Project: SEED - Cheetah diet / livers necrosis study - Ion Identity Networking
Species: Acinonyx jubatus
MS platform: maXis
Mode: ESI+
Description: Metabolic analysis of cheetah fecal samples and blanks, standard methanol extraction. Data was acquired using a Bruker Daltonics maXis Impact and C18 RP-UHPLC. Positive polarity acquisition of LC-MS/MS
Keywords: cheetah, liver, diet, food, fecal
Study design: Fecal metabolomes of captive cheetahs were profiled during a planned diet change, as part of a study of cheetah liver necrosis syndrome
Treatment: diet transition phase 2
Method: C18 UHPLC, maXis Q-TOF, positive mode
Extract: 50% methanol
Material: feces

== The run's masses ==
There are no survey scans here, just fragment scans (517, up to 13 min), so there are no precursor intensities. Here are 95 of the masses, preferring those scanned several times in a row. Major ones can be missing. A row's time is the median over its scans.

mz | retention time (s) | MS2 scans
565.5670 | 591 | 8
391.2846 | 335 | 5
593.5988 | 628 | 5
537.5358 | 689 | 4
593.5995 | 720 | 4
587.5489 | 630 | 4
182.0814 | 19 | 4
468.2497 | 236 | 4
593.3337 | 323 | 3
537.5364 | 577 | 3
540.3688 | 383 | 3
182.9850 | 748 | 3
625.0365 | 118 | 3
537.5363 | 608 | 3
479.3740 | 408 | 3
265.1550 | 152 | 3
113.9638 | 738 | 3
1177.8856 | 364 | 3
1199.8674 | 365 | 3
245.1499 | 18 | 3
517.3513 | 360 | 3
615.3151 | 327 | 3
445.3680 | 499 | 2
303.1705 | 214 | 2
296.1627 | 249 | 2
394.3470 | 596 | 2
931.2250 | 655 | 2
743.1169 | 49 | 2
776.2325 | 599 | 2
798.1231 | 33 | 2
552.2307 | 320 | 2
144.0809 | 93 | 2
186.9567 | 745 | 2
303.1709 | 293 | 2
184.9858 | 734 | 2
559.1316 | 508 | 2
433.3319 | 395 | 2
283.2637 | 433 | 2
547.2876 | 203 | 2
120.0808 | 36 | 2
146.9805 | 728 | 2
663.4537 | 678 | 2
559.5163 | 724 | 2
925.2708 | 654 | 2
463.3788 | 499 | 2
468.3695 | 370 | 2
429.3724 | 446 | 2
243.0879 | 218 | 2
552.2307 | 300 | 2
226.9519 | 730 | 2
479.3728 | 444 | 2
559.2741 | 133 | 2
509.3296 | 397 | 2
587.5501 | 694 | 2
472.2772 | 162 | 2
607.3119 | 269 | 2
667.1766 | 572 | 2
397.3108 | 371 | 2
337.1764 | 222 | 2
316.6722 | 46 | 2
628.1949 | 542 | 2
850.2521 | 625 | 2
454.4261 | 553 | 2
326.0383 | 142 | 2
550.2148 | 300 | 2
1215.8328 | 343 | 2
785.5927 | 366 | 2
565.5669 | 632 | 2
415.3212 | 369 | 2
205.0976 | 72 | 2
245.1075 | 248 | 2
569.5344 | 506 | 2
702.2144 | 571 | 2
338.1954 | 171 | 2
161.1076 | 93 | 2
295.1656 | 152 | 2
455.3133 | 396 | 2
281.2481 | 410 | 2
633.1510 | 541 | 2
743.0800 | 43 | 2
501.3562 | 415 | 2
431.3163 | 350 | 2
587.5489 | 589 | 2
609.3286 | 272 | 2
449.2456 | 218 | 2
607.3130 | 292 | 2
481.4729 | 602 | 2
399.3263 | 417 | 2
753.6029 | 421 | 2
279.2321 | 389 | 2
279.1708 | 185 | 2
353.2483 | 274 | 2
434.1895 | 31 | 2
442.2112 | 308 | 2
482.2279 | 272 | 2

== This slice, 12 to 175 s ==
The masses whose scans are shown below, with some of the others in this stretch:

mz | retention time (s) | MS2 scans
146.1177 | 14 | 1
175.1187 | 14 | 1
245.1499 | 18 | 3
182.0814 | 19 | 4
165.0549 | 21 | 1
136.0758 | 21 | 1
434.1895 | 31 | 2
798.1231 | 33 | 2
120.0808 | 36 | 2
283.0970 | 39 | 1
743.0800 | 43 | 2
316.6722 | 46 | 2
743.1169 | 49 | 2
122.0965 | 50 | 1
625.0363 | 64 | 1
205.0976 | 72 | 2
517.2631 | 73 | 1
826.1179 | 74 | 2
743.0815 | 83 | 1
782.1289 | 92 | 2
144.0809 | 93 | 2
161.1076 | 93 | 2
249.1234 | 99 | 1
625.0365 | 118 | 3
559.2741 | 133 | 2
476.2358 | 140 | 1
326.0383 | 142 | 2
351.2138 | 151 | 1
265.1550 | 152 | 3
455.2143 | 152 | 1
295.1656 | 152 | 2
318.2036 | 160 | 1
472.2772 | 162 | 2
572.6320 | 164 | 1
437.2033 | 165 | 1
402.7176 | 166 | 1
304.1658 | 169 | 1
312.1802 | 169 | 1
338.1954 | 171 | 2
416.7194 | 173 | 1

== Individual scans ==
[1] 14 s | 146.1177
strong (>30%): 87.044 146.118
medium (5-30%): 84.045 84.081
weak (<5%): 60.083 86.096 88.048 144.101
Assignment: Composition C7H16NO2+; not identified further. (p = 1.00).
Assigned peaks: 84.045 = C4H6NO+; 84.081 = C5H10N+ loss of C2H6O2; 87.044 = C4H7O2+ loss of C3H9N; 146.118 = precursor

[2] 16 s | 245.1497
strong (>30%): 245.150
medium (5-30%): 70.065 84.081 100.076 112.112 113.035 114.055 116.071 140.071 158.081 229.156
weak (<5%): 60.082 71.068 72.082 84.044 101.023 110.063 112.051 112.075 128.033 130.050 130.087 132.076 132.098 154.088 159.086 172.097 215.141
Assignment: Composition C11H21N2O4+; not identified further. (p = 0.99).
Assigned peaks: 70.065 = C4H8N+; 72.082 = C4H10N+; 84.044 = C4H6NO+; 84.081 = C5H10N+; 100.076 = C5H10NO+; 101.023 = C4H5O3+; 112.075 = C6H10NO+; 112.112 = C7H14N+; 113.035 = C4H5N2O2+; 114.055 = C5H8NO2+; 116.071 = C5H10NO2+; 130.050 = C5H8NO3+; 130.087 = C6H12NO2+; 140.071 = C7H10NO2+; 158.081 = C7H12NO3+ loss of C4H9NO; 172.097 = C8H14NO3+ loss of C3H7NO; 245.150 = precursor

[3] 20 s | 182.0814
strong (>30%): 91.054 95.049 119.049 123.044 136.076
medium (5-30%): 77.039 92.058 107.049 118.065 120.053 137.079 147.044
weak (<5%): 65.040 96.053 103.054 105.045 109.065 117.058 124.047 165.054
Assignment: Putatively Tyrosine (C9H11NO3, [M+H]+): NC(Cc1ccc(O)cc1)C(=O)O.
Assigned peaks: 77.039 = C6H5+ phenyl; 91.054 = C7H7+ benzyl/tropylium; 95.049 = C6H7O+ from *c1ccc(O)cc1; 103.054 = C8H7+ loss of CH5NO3; 107.049 = C7H7O+ hydroxybenzyl; 109.065 = C7H9O+ from *Cc1ccc(O)cc1; 118.065 = C8H8N+ loss of CH2O2 + H2O; 119.049 = C8H7O+ loss of CH5NO2; 123.044 = C7H7O2+ loss of C2H5NO; 136.076 = C8H10NO+ tyrosine immonium; 147.044 = C9H7O2+ loss of H2O + NH3; 165.054 = C9H9O3+ loss of NH3

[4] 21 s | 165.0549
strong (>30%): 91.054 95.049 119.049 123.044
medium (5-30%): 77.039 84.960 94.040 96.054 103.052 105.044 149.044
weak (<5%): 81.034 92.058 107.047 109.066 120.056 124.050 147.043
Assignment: Appears at about the same time as scan 3, and the two masses fit one molecule, C9H11NO3, as [M+H]+ there and [M+H-NH3]+ here. So this ion is probably C9H9O3+.
Assigned peaks: 77.039 = C6H5+ loss of C3H4O3; 91.054 = C7H7+ loss of C2H2O3; 95.049 = C6H7O+ loss of C3H2O2; 119.049 = C8H7O+ loss of CH2O2; 123.044 = C7H7O2+ loss of C2H2O

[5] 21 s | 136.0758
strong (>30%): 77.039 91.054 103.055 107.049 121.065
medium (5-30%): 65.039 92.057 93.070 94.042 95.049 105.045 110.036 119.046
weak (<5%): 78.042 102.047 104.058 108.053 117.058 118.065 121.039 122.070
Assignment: Composition C8H10NO+; not identified further. Possibly formed in the source. (p = 1.00).
Assigned peaks: 65.039 = C5H5+ loss of C3H5NO; 77.039 = C6H5+ loss of C2H5NO; 91.054 = C7H7+ loss of CH3NO; 93.070 = C7H9+ loss of HNCO; 95.049 = C6H7O+ loss of C2H3N; 107.049 = C7H7O+ loss of CH3N

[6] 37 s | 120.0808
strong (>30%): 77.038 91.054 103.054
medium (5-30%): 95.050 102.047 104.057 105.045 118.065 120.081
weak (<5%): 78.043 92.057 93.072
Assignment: Composition C8H10N+; not identified further. (p = 1.00).
Assigned peaks: 77.038 = C6H5+ loss of C2H5N; 91.054 = C7H7+ loss of CH3N; 103.054 = C8H7+ loss of NH3; 120.081 = precursor

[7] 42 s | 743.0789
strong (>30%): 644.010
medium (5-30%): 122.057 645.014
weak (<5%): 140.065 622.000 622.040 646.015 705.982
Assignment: Formula C20H20F2N10O17S ([M+H]+), rings plus double bonds: 15. No structure assigned.
Assigned peaks: 644.010 = C15H12F2N9O16S+ loss of C5H9NO

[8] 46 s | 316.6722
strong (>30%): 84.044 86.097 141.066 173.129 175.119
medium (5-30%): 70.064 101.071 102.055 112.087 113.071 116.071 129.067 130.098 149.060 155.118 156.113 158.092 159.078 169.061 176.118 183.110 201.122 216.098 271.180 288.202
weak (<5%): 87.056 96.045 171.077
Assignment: Small ions: 113.071 C5H9N2O+, 112.087 C5H10N3+, 102.055 C4H8NO2+, 101.071 C4H9N2O+, 84.044 C4H6NO+. No formula scored well. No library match.

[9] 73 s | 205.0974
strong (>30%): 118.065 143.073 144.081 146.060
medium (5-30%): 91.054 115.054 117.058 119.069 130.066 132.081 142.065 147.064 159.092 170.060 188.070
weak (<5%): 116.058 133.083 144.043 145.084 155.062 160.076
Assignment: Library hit: Tryptophan; C11H12N2O2; [M+H]+; NC(Cc1c[nH]c2ccccc12)C(=O)O.
Assigned peaks: 91.054 = C7H7+; 115.054 = C9H7+ loss of C2H6N2O2; 118.065 = C8H8N+ from *c1c[nH]c2ccccc12; 130.066 = C9H8N+ indolylmethyl (quinolinium); 132.081 = C9H10N+ from *Cc1c[nH]c2ccccc12; 142.065 = C10H8N+ loss of CH5NO2; 143.073 = C10H9N+•; 144.081 = C10H10N+ loss of CH3NO2; 146.060 = C9H8NO+ loss of C2H5NO; 159.092 = C10H11N2+ tryptophan immonium; 170.060 = C11H8NO+ loss of H2O + NH3

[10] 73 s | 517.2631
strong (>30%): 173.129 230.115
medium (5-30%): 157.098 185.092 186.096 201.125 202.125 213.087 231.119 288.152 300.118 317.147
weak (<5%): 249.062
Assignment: Ion C21H37N6O9+, likely [M+H]+ of C21H36N6O9; structure open. (p = 0.97).
Assigned peaks: 157.098 = C7H13N2O2+; 173.129 = C8H17N2O2+; 185.092 = C8H13N2O3+; 213.087 = C9H13N2O4+; 249.062 = C10H9N4O4+; 288.152 = C7H22N5O7+; 317.147 = C12H21N4O6+

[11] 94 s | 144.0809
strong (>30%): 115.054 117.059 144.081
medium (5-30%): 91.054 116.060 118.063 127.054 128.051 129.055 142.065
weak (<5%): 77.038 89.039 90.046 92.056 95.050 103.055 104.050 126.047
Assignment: Composition C10H10N+; not identified further. (p = 1.00). Class: Indoles and derivatives.
Assigned peaks: 77.038 = C6H5+ loss of C4H5N; 89.039 = C7H5+ loss of C3H5N; 91.054 = C7H7+ loss of C3H3N; 103.055 = C8H7+ loss of C2H3N; 115.054 = C9H7+ loss of CH3N; 127.054 = C10H7+ loss of NH3; 144.081 = precursor

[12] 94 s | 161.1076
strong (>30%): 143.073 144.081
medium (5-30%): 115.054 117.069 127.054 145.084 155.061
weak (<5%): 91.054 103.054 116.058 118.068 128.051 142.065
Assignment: [M+H]+ of C10H12N2, probably Tryptamine, NCCc1c[nH]c2ccccc12. (p = 0.83).
Candidates for C10H12N2 [M+H]+, with the chance of each: Tryptamine, NCCc1c[nH]c2ccccc12: 83%; none of these: 17%
Assigned peaks: 91.054 = C7H7+ loss of C3H6N2; 115.054 = C9H7+ loss of CH6N2; 143.073 = C10H9N+•; 144.081 = C10H10N+ loss of NH3

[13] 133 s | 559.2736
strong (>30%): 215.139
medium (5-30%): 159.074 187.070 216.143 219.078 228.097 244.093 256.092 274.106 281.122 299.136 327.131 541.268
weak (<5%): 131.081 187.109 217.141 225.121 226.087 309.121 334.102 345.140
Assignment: Ion C23H39N6O10+, likely [M+H]+ of C23H38N6O10; structure open. (p = 0.91).
Assigned peaks: 131.081 = C5H11N2O2+; 187.070 = C5H9N5O3+•; 215.139 = C10H19N2O3+; 217.141 = C7H17N6O2+; 219.078 = C11H11N2O3+; 244.093 = C9H14N3O5+; 299.136 = C12H19N4O5+; 327.131 = C13H19N4O6+

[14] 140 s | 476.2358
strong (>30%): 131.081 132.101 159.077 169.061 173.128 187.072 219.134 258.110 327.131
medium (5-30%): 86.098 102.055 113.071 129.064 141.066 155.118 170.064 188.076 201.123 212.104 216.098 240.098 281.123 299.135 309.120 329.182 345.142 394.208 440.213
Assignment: Ion C19H34N5O9+, likely [M+H]+ of C19H33N5O9; structure open. (p = 0.99).
Assigned peaks: 102.055 = C4H8NO2+; 113.071 = C5H9N2O+; 131.081 = C5H11N2O2+; 141.066 = C6H9N2O2+; 155.118 = C8H15N2O+; 159.077 = C6H11N2O3+; 169.061 = C7H9N2O3+; 173.128 = C8H17N2O2+; 187.072 = C7H11N2O4+; 201.123 = C9H17N2O3+; 212.104 = C9H14N3O3+; 216.098 = C8H14N3O4+; 219.134 = C9H19N2O4+; 240.098 = C10H14N3O4+; 258.110 = C12H18O6+•; 281.123 = C11H21O8+; 309.120 = C15H19NO6+•; 327.131 = C13H19N4O6+; 345.142 = C15H23NO8+•

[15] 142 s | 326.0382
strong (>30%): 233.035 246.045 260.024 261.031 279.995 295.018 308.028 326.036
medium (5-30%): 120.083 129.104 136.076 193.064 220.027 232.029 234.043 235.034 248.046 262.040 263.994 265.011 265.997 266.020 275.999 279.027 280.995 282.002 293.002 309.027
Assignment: Composition C11H12N5O3S2+; not identified further.

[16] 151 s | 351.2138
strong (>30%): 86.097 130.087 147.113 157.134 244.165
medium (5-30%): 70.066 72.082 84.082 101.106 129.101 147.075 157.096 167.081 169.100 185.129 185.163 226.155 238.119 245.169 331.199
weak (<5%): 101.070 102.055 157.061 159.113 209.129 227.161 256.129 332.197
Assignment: Small ions: 147.113 C6H15N2O2+, 130.087 C6H12NO2+, 86.097 C5H12N+, 70.066 C4H8N+. No formula scored well. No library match.

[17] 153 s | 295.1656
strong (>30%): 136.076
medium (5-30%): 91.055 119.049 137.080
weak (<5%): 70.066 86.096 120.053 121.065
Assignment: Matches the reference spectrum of H-Tyr-Leu-OH. Formula C15H22N2O4, ion [M+H]+, structure CC(C)CC(NC(=O)C(N)Cc1ccc(O)cc1)C(=O)O. Could also be H-Tyr-Ile-OH (CCC(C)C(NC(=O)C(N)Cc1ccc(O)cc1)C(=O)O).
Assigned peaks: 86.096 = C5H12N+; 91.055 = C7H7+; 119.049 = C8H7O+; 121.065 = C8H9O+; 136.076 = C8H10NO+

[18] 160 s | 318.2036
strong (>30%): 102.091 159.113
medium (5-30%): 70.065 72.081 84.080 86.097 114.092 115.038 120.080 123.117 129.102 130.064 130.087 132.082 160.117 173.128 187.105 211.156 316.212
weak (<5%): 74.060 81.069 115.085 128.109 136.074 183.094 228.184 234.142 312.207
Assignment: Ion C14H28N3O5+, likely [M+H]+ of C14H27N3O5; structure open. (p = 0.95).
Candidates for C14H27N3O5 [M+H]+, with the chance of each: Ser-Val-Leu, CC(C)CC(NC(=O)C(NC(=O)C(N)CO)C(C)C)C(=O)O: 13%; Ser-Val-Ile, CCC(C)C(NC(=O)C(NC(=O)C(N)CO)C(C)C)C(=O)O: 7%; none of these: 80%
Assigned peaks: 70.065 = C4H8N+; 72.081 = C4H10N+; 81.069 = C6H9+; 86.097 = C5H12N+; 102.091 = C5H12NO+; 114.092 = C6H12NO+; 123.117 = C9H15+; 129.102 = C6H13N2O+; 130.064 = C9H8N+; 130.087 = C6H12NO2+; 132.082 = C9H10N+; 159.113 = C7H15N2O2+; 173.128 = C8H17N2O2+

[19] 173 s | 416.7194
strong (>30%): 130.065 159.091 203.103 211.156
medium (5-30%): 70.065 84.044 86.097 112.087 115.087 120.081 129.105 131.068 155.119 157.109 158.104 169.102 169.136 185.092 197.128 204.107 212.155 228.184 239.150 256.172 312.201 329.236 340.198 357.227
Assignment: Small ions: 169.102 C13H13+, 159.091 C10H11N2+, 157.109 C6H13N4O+, 130.065 C9H8N+, 120.081 C8H10N+, 115.087 C5H11N2O+, 112.087 C5H10N3+, 86.097 C5H12N+, 84.044 C4H6NO+, 70.065 C4H8N+. No formula scored well. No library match.

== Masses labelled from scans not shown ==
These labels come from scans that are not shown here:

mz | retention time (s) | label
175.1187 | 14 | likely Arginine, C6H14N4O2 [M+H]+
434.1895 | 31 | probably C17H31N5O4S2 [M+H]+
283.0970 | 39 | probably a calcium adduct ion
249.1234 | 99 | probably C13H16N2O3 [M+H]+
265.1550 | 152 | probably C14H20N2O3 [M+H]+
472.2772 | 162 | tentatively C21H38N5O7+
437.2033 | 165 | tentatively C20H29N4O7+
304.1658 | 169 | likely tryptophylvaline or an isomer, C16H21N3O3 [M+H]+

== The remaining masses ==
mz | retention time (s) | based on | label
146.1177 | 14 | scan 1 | C7H16NO2+
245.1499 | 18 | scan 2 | C11H21N2O4+
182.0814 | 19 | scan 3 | putatively Tyrosine, C9H11NO3 [M+H]+
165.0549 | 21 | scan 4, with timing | probably [M+H-NH3]+ of the molecule that gives 182.0814 (putatively Tyrosine)
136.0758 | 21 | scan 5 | C8H10NO+
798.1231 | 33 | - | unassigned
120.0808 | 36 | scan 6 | C8H10N+
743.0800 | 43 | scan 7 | probably C20H20F2N10O17S [M+H]+
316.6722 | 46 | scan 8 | unassigned
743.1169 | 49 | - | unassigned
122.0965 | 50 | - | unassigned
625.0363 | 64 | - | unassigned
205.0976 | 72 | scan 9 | putatively Tryptophan, C11H12N2O2 [M+H]+
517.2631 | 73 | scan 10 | probably C21H36N6O9 [M+H]+
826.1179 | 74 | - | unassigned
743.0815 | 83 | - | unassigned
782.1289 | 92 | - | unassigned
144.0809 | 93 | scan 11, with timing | probably [M+H-NH3]+ of the molecule that gives 161.1076 (likely Tryptamine)
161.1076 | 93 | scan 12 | likely Tryptamine, C10H12N2 [M+H]+
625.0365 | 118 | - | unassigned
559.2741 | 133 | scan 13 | probably C23H38N6O10 [M+H]+
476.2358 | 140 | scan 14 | probably C19H33N5O9 [M+H]+
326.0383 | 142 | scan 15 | probably C11H12N5O3S2+
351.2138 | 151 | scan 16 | unassigned
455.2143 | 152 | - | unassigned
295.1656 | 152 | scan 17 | putatively H-Tyr-Leu-OH or an isomer, C15H22N2O4 [M+H]+
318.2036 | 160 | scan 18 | probably C14H27N3O5 [M+H]+
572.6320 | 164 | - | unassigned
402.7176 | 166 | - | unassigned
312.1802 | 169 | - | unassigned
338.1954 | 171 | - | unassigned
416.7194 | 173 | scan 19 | unassigned

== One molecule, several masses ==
- At 19 s, 2 masses probably come from one molecule, putatively Tyrosine (C9H11NO3): 182.0814 [M+H]+ and 165.0549 [M+H-NH3]+.
- At 93 s, 2 masses probably come from one molecule, likely Tryptamine (C10H12N2): 161.1076 [M+H]+ and 144.0809 [M+H-NH3]+.